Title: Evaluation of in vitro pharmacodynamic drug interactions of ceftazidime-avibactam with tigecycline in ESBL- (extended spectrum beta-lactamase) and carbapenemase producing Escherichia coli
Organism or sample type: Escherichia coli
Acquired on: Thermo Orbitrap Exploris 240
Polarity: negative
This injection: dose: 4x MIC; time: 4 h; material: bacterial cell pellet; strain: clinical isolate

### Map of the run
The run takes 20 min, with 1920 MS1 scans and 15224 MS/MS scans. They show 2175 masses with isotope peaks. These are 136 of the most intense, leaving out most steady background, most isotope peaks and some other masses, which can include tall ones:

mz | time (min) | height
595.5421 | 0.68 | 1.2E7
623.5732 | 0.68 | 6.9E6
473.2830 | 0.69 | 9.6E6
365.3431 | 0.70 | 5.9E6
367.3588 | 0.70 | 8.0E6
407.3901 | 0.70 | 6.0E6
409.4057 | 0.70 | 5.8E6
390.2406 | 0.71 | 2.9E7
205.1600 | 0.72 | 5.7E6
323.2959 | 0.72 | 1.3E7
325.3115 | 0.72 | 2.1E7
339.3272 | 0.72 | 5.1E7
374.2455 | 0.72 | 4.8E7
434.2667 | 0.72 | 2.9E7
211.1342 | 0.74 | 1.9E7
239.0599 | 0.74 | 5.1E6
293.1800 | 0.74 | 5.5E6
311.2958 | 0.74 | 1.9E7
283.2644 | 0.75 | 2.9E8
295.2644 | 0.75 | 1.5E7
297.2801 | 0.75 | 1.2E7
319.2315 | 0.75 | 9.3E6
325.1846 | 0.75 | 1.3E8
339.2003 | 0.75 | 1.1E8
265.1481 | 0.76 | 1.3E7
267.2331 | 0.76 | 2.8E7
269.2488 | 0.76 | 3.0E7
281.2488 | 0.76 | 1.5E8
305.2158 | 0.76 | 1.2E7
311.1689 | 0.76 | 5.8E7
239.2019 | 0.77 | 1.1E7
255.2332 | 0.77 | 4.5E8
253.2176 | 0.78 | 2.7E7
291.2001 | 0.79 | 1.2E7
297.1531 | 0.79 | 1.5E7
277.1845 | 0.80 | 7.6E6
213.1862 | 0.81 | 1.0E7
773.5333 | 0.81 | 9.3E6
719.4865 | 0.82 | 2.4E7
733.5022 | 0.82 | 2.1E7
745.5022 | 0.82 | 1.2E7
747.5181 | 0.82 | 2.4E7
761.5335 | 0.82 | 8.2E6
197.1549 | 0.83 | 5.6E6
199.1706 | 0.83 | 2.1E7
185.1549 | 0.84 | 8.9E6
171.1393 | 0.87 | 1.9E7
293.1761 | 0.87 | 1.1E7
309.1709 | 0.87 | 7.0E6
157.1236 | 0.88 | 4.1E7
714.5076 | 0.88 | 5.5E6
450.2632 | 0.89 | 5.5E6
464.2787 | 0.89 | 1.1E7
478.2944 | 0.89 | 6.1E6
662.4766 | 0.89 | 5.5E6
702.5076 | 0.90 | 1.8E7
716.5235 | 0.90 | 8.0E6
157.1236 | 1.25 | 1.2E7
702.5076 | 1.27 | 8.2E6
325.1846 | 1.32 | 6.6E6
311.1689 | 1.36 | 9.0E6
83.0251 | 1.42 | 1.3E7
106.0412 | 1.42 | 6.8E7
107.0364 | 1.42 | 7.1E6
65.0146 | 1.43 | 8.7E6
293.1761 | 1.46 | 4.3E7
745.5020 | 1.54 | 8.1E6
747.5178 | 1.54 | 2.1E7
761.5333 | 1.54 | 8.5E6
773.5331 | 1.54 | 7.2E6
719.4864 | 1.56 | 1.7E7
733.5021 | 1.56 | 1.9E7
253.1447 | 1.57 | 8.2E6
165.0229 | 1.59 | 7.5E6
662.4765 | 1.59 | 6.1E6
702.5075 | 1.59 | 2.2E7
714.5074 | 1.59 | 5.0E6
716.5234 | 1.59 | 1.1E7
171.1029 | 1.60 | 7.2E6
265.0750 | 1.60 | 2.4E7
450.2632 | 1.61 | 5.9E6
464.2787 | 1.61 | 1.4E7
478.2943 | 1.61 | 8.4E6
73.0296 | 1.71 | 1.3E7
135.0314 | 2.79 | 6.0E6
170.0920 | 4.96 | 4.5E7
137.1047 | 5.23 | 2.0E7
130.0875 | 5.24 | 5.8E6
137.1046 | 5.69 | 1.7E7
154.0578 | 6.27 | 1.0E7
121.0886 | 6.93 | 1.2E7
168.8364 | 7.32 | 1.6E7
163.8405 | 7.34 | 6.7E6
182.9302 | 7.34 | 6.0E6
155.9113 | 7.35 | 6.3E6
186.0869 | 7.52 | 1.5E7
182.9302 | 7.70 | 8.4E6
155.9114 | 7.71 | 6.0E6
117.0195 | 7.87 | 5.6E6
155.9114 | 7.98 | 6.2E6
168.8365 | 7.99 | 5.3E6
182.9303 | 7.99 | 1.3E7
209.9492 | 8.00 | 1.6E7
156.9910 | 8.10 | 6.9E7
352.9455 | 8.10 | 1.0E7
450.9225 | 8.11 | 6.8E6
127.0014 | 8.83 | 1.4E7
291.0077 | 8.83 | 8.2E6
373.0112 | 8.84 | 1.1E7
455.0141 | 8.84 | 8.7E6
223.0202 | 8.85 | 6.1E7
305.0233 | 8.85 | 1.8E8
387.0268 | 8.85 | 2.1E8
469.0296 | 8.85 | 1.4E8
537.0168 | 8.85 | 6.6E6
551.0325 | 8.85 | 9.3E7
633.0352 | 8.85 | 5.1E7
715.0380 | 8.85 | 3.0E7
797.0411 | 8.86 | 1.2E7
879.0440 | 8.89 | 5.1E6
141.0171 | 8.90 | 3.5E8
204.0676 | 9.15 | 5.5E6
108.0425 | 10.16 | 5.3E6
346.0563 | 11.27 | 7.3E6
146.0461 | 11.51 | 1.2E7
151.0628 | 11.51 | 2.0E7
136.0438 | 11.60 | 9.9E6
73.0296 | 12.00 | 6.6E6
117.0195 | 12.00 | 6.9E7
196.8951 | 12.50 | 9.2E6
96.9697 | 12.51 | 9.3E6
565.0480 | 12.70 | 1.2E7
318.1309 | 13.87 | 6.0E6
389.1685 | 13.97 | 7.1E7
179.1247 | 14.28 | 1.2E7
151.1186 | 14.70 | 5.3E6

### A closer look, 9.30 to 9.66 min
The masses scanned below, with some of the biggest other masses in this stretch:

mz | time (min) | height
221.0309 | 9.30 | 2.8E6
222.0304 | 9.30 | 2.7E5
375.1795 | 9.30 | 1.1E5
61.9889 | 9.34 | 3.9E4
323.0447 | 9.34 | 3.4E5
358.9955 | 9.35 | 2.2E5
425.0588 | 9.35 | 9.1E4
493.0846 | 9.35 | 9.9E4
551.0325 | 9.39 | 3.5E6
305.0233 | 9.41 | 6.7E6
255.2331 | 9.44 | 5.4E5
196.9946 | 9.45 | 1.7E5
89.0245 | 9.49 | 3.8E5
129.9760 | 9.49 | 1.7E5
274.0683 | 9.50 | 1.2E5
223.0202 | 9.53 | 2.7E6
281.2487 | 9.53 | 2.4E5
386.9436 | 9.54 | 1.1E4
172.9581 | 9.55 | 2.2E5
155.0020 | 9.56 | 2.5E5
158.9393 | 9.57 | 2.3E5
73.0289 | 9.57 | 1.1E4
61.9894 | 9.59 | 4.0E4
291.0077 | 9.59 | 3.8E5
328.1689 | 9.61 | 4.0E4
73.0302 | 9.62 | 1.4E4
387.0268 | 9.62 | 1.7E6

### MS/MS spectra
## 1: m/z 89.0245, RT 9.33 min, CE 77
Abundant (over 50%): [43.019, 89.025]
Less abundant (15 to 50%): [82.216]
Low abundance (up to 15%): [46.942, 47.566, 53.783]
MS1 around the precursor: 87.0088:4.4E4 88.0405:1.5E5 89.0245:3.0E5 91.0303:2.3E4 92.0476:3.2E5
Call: The ion is C3H5O3-. This scan alone may not settle the call. Estimated probability 0.98.
Assigned peaks:
  43.019: C2H3O-
  89.025: C3H5O3- precursor

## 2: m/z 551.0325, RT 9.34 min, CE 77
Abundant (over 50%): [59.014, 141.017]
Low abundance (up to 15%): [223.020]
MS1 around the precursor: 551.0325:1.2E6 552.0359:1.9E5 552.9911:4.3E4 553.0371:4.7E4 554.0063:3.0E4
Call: Likely salt cluster ion: C14H21O14Na6-. Estimated probability 0.94.

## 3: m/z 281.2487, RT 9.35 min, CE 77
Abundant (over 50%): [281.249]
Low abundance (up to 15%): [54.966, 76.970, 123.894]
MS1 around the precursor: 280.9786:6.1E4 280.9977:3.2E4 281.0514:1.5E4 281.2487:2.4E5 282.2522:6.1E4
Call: The ion is C18H33O2-.

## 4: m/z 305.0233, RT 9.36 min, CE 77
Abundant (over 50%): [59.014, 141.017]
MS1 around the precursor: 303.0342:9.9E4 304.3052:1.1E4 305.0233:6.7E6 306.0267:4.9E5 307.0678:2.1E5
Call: Likely salt cluster ion: C8H12O8Na3-. Estimated probability 0.97.

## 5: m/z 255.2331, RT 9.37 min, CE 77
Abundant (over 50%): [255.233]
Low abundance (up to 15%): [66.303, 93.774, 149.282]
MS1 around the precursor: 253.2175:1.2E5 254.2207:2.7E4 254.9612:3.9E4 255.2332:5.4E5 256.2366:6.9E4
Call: The ion is C16H31O2-. This scan alone may not settle the call.

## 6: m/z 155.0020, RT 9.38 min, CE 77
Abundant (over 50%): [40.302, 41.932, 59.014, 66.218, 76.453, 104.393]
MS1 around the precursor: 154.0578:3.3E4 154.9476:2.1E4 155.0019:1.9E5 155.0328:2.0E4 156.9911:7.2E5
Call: Ion formula probably C3H7O5S-. This scan alone may not settle the call. Much of the strong signal is not assigned to this ion.

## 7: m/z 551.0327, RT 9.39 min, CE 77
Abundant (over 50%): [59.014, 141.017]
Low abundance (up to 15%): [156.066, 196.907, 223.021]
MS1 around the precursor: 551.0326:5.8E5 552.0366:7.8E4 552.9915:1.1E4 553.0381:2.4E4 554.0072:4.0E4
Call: Likely salt cluster ion: C14H21O14Na6-. Estimated probability 0.94.

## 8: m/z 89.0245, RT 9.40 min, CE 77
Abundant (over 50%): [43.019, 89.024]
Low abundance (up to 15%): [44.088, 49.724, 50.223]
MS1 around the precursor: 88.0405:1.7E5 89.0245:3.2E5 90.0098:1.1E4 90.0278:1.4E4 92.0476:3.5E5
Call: The ion is C3H5O3-. This scan alone may not settle the call. Estimated probability 0.98.
Assigned peaks:
  43.019: C2H3O-
  89.024: C3H5O3- precursor

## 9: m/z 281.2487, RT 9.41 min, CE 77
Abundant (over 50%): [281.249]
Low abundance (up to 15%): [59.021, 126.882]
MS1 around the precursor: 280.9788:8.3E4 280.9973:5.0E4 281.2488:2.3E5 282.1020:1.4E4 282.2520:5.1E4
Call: The ion is C18H33O2-. This scan alone may not settle the call.

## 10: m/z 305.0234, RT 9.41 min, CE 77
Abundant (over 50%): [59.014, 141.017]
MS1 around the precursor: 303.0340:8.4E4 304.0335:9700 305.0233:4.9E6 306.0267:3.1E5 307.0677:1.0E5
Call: Likely salt cluster ion: C8H12O8Na3-. Estimated probability 0.97.

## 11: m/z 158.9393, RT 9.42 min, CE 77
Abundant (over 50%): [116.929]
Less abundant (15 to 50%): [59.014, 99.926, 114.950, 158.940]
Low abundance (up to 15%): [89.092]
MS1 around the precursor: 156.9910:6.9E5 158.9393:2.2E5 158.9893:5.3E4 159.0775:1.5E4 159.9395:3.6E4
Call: Likely inorganic or metal-containing ion. Estimated probability 0.80.

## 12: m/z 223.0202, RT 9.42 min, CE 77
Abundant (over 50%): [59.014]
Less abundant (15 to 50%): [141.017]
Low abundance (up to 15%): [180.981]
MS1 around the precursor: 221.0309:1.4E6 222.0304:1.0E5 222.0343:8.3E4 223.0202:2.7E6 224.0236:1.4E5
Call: Likely salt cluster ion: C6H9O6Na2-. Estimated probability 0.97.

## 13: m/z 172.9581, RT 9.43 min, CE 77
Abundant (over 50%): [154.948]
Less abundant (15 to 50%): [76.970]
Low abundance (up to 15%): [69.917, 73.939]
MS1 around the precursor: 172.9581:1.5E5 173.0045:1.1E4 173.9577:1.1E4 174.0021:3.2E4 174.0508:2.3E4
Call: Ion formula probably C2H5O5S2-. This scan alone may not settle the call. Estimated probability 0.84.
Assigned peaks:
  76.970: CHO2S-
  154.948: C2H3O4S2-

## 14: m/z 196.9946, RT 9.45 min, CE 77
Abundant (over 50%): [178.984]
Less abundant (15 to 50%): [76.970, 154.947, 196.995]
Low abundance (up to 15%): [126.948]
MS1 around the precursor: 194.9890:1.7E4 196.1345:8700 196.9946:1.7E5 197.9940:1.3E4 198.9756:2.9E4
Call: Likely inorganic or metal-containing ion. This scan alone may not settle the call. Estimated probability 0.78.

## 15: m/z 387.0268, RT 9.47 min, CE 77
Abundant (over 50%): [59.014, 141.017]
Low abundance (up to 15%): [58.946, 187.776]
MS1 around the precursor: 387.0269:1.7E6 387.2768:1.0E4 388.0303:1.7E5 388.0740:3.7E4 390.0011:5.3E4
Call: Likely salt cluster ion: C10H15O10Na4-. This scan alone may not settle the call. Estimated probability 0.80.

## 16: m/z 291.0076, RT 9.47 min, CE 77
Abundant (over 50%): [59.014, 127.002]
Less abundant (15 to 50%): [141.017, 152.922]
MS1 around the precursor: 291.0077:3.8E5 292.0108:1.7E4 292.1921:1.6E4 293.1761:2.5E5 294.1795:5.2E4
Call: The ion is C7H14Cl2N2O4P-. This scan alone may not settle the call. Much of the strong signal is not assigned to this ion.

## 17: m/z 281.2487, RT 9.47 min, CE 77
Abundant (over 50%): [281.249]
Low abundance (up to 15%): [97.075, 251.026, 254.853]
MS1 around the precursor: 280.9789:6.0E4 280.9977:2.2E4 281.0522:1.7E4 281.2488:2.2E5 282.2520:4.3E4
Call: The ion is C18H33O2-.

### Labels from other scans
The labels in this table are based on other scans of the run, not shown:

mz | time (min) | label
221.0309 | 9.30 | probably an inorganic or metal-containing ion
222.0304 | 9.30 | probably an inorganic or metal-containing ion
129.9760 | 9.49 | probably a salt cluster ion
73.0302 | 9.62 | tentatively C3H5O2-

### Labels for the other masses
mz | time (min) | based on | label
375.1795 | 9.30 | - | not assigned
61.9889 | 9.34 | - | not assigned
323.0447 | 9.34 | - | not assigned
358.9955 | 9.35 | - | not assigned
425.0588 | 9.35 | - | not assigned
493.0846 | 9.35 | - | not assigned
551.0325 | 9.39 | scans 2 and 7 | probably a salt cluster ion
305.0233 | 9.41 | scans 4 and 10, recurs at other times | probably a salt cluster ion (perhaps background, or a peak's tail)
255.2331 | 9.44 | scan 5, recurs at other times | probably C16H31O2- (perhaps background, or a peak's tail)
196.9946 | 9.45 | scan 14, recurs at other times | probably an inorganic or metal-containing ion (perhaps background, or a peak's tail)
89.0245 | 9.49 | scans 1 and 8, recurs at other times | probably C3H5O3- (perhaps background, or a peak's tail)
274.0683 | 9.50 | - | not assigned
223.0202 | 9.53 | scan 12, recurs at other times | probably a salt cluster ion (perhaps background, or a peak's tail)
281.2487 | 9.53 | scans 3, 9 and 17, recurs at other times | probably C18H33O2- (perhaps background, or a peak's tail)
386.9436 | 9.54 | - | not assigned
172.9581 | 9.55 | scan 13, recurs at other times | tentatively C2H5O5S2- (perhaps background, or a peak's tail)
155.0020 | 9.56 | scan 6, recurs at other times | tentatively C3H7O5S- (the spectrum may be mixed) (perhaps background, or a peak's tail)
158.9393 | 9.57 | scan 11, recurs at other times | probably an inorganic or metal-containing ion (perhaps background, or a peak's tail)
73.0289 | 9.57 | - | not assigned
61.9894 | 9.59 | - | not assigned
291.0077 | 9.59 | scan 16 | probably C7H14Cl2N2O4P- (the spectrum may be mixed)
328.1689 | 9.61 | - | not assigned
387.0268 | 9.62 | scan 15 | probably a salt cluster ion